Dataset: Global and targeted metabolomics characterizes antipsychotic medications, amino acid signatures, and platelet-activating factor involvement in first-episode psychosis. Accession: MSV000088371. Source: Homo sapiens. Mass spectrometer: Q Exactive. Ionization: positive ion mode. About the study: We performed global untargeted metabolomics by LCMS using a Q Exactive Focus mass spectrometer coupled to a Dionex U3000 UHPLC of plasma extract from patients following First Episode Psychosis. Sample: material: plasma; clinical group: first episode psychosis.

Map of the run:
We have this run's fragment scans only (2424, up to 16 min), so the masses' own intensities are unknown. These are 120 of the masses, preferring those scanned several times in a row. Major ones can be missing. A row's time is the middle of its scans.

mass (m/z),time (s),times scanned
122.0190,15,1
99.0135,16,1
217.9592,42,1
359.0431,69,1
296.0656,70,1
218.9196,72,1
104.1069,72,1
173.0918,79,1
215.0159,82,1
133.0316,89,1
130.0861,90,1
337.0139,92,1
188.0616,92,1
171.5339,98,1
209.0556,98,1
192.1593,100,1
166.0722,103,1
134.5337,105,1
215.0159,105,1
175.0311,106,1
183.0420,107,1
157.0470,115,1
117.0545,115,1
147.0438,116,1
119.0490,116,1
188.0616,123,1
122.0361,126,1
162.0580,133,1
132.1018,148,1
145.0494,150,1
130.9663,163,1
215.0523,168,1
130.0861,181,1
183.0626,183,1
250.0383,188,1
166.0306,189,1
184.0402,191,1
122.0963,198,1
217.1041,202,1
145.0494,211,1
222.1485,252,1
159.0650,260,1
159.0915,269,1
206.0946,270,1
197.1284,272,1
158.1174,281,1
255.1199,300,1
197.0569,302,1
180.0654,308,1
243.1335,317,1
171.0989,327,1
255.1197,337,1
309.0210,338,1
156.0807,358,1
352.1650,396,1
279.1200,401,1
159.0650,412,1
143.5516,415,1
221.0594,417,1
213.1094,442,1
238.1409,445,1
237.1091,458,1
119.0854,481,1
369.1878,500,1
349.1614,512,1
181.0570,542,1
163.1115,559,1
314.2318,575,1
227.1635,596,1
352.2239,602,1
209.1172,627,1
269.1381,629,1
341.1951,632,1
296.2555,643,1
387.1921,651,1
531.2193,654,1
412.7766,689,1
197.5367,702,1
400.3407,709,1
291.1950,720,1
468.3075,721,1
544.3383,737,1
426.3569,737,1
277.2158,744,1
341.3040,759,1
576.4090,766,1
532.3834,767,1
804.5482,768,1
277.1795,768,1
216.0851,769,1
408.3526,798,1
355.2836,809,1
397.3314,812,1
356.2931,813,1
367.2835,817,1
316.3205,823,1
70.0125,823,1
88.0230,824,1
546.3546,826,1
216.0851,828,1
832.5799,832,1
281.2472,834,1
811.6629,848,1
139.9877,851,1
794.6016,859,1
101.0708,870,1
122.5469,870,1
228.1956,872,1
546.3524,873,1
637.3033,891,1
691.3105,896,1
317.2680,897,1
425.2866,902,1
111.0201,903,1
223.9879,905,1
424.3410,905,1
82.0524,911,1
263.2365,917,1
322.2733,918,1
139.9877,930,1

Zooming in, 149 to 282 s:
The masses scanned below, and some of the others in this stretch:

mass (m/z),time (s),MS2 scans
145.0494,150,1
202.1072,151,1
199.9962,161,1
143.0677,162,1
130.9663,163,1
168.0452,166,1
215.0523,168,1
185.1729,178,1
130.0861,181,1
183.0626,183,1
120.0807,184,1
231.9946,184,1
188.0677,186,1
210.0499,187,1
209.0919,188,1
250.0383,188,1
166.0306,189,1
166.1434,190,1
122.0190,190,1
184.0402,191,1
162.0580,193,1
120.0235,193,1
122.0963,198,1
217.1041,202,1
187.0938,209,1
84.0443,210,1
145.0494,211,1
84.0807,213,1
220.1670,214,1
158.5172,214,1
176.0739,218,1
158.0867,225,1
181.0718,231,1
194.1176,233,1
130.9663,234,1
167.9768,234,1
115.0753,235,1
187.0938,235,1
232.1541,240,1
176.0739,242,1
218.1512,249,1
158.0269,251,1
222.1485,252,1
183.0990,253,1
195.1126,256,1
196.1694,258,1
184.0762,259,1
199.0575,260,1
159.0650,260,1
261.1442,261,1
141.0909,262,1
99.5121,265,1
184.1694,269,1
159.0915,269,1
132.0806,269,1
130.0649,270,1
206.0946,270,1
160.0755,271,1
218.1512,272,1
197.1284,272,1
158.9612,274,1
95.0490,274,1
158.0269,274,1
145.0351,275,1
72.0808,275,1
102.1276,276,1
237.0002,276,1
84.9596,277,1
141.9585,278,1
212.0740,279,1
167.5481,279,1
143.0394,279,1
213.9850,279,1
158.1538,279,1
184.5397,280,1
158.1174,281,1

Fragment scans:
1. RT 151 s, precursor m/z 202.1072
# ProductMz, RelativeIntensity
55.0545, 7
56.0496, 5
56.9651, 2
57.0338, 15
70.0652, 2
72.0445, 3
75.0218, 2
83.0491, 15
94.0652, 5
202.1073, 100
Composition C9H16NO4+; not identified further.
Annotated peaks: 55.0545 C4H7+ | 56.0496 C3H6N+ | 57.0338 C3H5O+ | 70.0652 C4H8N+ | 72.0445 C3H6NO+ | 83.0491 C5H7O+ | 94.0652 C6H8N+ | 202.1073 precursor

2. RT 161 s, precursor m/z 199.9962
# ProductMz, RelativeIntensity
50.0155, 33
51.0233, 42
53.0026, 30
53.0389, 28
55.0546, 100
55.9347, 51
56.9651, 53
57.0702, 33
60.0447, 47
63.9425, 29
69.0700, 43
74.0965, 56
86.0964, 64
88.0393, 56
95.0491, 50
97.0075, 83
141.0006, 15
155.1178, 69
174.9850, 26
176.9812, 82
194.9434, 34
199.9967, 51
Small ions: 88.0393 C3H6NO2+, 60.0447 C2H6NO+.

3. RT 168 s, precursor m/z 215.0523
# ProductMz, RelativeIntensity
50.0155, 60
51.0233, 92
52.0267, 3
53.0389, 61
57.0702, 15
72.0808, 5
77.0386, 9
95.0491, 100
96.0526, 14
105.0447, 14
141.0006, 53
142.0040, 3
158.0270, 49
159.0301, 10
Formula candidates: C13H11OS+ 0.81; C7H12NaO6+ 0.18. Top candidate: [M+H]+ of C13H10OS. Assuming C13H11OS+: fragment formulas: 95.0491 C6H7O+, 77.0386 C6H5+, 53.0389 C4H5+, 51.0233 C4H3+.

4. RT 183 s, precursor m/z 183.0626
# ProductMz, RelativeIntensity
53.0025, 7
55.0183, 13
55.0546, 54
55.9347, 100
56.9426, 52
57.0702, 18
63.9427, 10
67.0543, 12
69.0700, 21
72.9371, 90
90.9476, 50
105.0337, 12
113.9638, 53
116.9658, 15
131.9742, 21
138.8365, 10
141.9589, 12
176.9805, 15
Composition C7H12NaO4+; not identified further. Much of the strong signal is not assigned to this ion.

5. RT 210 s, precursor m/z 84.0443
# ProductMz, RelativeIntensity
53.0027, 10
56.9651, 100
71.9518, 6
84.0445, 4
Composition C4H6NO+; not identified further. Possibly formed in the source. Much of the strong signal is not assigned to this ion.

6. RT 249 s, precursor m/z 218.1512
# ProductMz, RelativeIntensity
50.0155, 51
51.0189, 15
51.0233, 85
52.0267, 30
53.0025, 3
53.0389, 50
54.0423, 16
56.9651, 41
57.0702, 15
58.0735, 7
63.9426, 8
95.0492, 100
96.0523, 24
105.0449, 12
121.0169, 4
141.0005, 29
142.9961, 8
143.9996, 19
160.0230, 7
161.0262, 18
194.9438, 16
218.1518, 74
Composition C12H21NNaO+; not identified further. This ion alone may not settle the call.
Annotated peaks: 50.0155 C4H2+• | 51.0233 C4H3+ | 53.0389 C4H5+ | 57.0702 C4H9+ | 95.0492 C6H7O+ | 218.1518 precursor

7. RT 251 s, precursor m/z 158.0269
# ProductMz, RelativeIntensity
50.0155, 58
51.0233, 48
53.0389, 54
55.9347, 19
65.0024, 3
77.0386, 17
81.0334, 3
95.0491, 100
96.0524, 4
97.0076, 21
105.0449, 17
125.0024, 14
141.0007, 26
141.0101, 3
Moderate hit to Benzenesulfonamide, NS(=O)(=O)c1ccccc1; C6H7NO2S as [M+H]+. The formula is firmer than the structure.
Annotated peaks: 50.0155 C4H2+• | 51.0233 C4H3+ | 53.0389 C4H5+ | 65.0024 C4HO+ | 77.0386 C6H5+ | 81.0334 C5H5O+ | 95.0491 C6H7O+

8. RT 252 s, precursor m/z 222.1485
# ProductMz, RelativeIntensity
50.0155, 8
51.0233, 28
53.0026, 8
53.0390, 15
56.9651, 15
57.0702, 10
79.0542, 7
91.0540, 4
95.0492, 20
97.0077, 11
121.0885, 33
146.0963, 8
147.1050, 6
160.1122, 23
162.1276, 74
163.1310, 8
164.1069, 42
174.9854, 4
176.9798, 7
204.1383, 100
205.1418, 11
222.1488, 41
Composition C13H20NO2+; not identified further.
Annotated peaks: 51.0233 C4H3+ | 53.0026 C3HO+ | 53.0390 C4H5+ | 57.0702 C4H9+ | 79.0542 C6H7+ | 91.0540 C7H7+ | 95.0492 C6H7O+ | 121.0885 C8H11N+• | 146.0963 C10H12N+ | 160.1122 C11H14N+ | 162.1276 C11H16N+ | 164.1069 C10H14NO+ | 204.1383 C13H18NO+ | 222.1488 precursor

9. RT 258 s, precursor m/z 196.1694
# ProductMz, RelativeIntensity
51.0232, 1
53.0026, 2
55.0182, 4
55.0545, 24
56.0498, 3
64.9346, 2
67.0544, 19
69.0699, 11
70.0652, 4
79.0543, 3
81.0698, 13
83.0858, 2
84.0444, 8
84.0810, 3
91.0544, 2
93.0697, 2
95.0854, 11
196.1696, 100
Likely formula C12H21NO ([M+H]+, ion C12H22NO+).
Structure candidates for C12H21NO [M+H]+, most likely first: 5-[(E)-oct-1-enyl]pyrrolidin-2-one, CCCCCCC=CC1CCC(=O)N1: 0.17 | other: 0.83
Annotated peaks: 51.0232 C4H3+ | 53.0026 C3HO+ | 55.0182 C3H3O+ | 55.0545 C4H7+ | 56.0498 C3H6N+ | 67.0544 C5H7+ | 69.0699 C5H9+ | 70.0652 C4H8N+ | 79.0543 C6H7+ | 81.0698 C6H9+ | 83.0858 C6H11+ | 84.0444 C4H6NO+ | 84.0810 C5H10N+ | 91.0544 C7H7+ | 93.0697 C7H9+ | 95.0854 C7H11+ | 196.1696 precursor

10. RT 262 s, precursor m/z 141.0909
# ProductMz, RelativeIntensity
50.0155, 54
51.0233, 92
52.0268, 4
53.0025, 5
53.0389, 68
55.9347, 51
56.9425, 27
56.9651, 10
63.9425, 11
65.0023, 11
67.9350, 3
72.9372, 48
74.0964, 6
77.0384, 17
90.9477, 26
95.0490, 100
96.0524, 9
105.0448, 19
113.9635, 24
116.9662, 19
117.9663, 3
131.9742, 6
Composition C8H13O2+; not identified further.
Annotated peaks: 50.0155 C4H2+• | 51.0233 C4H3+ | 53.0025 C3HO+ | 53.0389 C4H5+ | 65.0023 C4HO+ | 77.0384 C6H5+ | 95.0490 C6H7O+

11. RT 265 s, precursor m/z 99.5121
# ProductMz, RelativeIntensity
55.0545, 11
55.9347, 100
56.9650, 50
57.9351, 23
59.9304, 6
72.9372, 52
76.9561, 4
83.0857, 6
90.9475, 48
Not annotated.

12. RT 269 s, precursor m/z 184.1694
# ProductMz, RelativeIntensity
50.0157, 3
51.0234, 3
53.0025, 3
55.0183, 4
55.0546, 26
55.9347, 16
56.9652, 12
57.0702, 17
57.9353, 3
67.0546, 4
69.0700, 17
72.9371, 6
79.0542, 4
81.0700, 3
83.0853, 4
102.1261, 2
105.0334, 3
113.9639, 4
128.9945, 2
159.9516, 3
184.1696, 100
Composition C11H22NO+; not identified further.
Annotated peaks: 50.0157 C4H2+• | 51.0234 C4H3+ | 53.0025 C3HO+ | 55.0183 C3H3O+ | 55.0546 C4H7+ | 57.0702 C4H9+ | 67.0546 C5H7+ | 69.0700 C5H9+ | 79.0542 C6H7+ | 81.0700 C6H9+ | 83.0853 C6H11+ | 184.1696 precursor

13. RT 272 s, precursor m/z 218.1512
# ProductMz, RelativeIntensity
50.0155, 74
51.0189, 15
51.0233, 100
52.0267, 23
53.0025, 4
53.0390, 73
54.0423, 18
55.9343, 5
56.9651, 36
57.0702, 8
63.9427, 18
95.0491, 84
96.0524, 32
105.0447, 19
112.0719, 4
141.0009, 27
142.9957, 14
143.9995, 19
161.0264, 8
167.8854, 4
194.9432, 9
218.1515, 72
Composition C12H21NNaO+; not identified further. This ion alone may not settle the call.
Annotated peaks: 50.0155 C4H2+• | 51.0233 C4H3+ | 53.0025 C3HO+ | 53.0390 C4H5+ | 57.0702 C4H9+ | 95.0491 C6H7O+ | 218.1515 precursor

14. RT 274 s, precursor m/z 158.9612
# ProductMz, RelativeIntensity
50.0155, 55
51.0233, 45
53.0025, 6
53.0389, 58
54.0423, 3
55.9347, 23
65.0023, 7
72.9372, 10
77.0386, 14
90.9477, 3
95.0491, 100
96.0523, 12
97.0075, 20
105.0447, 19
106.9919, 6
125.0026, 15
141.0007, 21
Likely iron adduct ion: FeC3H5NO3+. This scan alone may not settle the call.

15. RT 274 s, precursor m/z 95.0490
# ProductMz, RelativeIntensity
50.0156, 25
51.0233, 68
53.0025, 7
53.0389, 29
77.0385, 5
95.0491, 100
Composition C6H7O+; not identified further. Possibly formed in the source.
Annotated peaks: 50.0156 C4H2+• | 51.0233 C4H3+ | 53.0025 C3HO+ | 53.0389 C4H5+ | 77.0385 C6H5+ | 95.0491 precursor

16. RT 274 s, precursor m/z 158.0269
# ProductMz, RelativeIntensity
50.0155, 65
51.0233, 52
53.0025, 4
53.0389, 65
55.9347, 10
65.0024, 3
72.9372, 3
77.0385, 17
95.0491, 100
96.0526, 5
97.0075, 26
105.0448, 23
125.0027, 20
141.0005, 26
[M+H]+ of C6H7NO2S. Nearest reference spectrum Benzenesulfonamide, NS(=O)(=O)c1ccccc1; the fit is partial, so an isomer is as likely.
Annotated peaks: 50.0155 C4H2+• | 51.0233 C4H3+ | 53.0389 C4H5+ | 65.0024 C4HO+ | 77.0385 C6H5+ | 95.0491 C6H7O+

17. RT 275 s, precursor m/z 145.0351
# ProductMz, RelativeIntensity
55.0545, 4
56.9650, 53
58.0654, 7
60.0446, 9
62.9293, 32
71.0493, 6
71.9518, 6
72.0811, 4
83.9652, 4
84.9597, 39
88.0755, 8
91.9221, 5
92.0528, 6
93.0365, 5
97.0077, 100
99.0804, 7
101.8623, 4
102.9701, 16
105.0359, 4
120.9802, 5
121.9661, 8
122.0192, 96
Small ions: 71.0493 C4H7O+.

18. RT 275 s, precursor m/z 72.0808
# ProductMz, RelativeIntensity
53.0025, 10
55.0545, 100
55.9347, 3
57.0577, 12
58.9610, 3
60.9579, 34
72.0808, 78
Likely formula C4H9N ([M+H]+, ion C4H10N+).
Structure candidates for C4H9N [M+H]+, most likely first: Pyrrolidine, C1CCNC1: 0.12 | 2,3-dimethylaziridine, CC1NC1C: 0.04 | 2,2-dimethylaziridine, CC1(C)CN1: 0.04 | butan-2-imine, CCC(C)=N: 0.03 | other: 0.77
Annotated peaks: 55.0545 C4H7+ | 72.0808 precursor

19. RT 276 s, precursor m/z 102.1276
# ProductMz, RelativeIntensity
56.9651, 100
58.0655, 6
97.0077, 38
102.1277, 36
Tentative composition C6H16N+. This scan alone may not settle the call. Much of the strong signal is not assigned to this ion.

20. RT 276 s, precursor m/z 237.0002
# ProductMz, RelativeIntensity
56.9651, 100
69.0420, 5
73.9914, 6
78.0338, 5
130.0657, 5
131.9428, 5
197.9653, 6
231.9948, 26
Likely calcium adduct ion: CaC8H9N2O2S+.

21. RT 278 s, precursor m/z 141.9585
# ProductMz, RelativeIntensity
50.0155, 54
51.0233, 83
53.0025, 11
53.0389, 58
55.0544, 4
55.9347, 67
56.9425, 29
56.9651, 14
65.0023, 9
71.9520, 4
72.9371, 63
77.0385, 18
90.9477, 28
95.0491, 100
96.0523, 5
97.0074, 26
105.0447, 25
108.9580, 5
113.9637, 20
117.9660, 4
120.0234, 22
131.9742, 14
Likely iron adduct ion: FeC3H4NO2+.

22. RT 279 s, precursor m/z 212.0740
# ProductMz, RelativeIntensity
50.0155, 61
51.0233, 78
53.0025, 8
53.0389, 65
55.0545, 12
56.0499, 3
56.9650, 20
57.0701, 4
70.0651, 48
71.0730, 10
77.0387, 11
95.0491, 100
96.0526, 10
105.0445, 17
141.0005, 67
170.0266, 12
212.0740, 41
Tentative composition C10H14NO2S+.
Structure candidates for C10H13NO2S [M+H]+, most likely first: 1-(benzenesulfonyl)pyrrolidine, O=S(=O)(c1ccccc1)N1CCCC1: 0.44 | other: 0.56
Annotated peaks: 50.0155 C4H2+• | 51.0233 C4H3+ | 53.0025 C3HO+ | 53.0389 C4H5+ | 55.0545 C4H7+ | 70.0651 C4H8N+ | 77.0387 C6H5+ | 95.0491 C6H7O+ | 141.0005 C6H5O2S+ | 170.0266 C7H8NO2S+ | 212.0740 precursor

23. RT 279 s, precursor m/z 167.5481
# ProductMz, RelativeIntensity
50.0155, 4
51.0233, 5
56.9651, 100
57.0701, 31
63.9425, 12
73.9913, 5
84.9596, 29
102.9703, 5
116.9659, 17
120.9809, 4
Likely inorganic or metal-containing ion.

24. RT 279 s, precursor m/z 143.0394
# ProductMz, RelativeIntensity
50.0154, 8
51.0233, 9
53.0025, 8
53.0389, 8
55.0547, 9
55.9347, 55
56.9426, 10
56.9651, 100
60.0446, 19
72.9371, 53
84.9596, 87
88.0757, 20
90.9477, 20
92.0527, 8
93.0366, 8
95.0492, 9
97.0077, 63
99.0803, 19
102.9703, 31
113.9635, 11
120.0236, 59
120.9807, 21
Small ions: 95.0492 C6H7O+, 55.0547 C4H7+.

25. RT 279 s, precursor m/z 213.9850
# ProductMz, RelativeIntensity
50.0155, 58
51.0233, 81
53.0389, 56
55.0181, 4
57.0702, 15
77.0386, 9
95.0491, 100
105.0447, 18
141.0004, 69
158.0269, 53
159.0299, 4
No annotation.

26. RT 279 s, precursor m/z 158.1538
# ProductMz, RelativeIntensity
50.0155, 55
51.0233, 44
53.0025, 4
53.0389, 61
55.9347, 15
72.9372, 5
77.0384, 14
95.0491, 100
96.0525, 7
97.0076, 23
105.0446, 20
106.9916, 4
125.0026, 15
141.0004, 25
Tentative composition C9H20NO+. This spectrum alone may not be enough to confirm it. Much of the strong signal is not assigned to this ion.

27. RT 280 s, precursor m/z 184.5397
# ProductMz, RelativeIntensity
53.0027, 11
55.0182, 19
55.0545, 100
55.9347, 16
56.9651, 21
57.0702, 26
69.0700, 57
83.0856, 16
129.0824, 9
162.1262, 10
Unknown.

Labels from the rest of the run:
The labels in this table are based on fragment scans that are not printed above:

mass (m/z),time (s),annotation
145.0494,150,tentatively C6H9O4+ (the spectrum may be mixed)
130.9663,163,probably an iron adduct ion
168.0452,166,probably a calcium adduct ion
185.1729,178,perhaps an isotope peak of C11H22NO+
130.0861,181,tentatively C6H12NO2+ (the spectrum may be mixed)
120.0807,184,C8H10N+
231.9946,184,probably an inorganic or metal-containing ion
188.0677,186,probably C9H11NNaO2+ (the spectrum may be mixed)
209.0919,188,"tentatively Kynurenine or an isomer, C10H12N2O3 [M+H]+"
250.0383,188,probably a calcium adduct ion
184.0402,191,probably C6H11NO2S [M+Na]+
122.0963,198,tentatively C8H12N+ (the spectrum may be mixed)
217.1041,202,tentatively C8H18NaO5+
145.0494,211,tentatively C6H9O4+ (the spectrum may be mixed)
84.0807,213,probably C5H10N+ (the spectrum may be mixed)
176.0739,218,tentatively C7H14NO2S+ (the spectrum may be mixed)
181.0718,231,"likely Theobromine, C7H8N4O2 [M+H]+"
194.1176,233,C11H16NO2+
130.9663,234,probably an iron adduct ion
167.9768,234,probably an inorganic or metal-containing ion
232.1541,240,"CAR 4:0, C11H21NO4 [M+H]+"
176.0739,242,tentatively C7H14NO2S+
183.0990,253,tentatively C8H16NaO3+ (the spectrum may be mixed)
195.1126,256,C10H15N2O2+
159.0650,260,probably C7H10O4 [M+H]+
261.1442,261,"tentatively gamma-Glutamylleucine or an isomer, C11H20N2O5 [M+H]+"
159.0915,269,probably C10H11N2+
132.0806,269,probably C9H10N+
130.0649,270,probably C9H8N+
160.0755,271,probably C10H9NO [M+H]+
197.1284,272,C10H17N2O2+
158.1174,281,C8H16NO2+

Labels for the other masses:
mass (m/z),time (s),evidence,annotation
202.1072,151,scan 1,C9H16NO4+
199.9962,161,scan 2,unassigned
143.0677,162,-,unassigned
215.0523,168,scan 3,unassigned
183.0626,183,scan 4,probably C7H12NaO4+ (the spectrum may be mixed)
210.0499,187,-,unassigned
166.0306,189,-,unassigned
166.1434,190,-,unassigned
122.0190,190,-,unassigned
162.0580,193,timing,probably [M+H]+ of the molecule that gives 184.0402 (C6H11NO2S)
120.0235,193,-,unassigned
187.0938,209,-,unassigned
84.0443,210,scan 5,probably C4H6NO+ (the spectrum may be mixed)
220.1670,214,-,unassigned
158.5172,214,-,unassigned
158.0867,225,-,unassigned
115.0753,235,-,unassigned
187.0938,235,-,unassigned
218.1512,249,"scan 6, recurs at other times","probably C12H21NNaO+ (perhaps background, or a peak's tail)"
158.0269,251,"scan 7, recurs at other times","tentatively Benzenesulfonamide or an isomer, C6H7NO2S [M+H]+ (perhaps background, or a peak's tail)"
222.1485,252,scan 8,C13H20NO2+
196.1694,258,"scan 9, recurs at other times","probably C12H21NO [M+H]+ (perhaps background, or a peak's tail)"
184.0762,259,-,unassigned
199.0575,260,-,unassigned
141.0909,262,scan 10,C8H13O2+
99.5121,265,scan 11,unassigned
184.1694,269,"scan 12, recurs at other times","C11H22NO+ (perhaps background, or a peak's tail)"
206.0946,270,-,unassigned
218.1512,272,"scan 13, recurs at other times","probably C12H21NNaO+ (perhaps background, or a peak's tail)"
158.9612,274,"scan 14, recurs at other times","probably an iron adduct ion (perhaps background, or a peak's tail)"
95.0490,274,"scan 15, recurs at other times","C6H7O+ (perhaps background, or a peak's tail)"
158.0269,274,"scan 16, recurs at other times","tentatively Benzenesulfonamide or an isomer, C6H7NO2S [M+H]+ (perhaps background, or a peak's tail)"
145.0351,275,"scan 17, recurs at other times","unassigned (perhaps background, or a peak's tail)"
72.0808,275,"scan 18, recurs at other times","probably C4H9N [M+H]+ (perhaps background, or a peak's tail)"
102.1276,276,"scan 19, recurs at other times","tentatively C6H16N+ (the spectrum may be mixed) (perhaps background, or a peak's tail)"
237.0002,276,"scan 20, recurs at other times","probably a calcium adduct ion (perhaps background, or a peak's tail)"
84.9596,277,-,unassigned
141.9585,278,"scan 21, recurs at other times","probably an iron adduct ion (perhaps background, or a peak's tail)"
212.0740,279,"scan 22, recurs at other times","tentatively C10H14NO2S+ (perhaps background, or a peak's tail)"
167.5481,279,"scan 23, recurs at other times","probably an inorganic or metal-containing ion (perhaps background, or a peak's tail)"
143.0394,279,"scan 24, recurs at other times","unassigned (perhaps background, or a peak's tail)"
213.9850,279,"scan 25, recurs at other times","unassigned (perhaps background, or a peak's tail)"
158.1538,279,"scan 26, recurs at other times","tentatively C9H20NO+ (the spectrum may be mixed) (perhaps background, or a peak's tail)"
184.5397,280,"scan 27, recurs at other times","unassigned (perhaps background, or a peak's tail)"

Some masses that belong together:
- At 191 s, 2 masses probably come from one molecule, C6H11NO2S: 184.0402 [M+Na]+ and 162.0580 [M+H]+.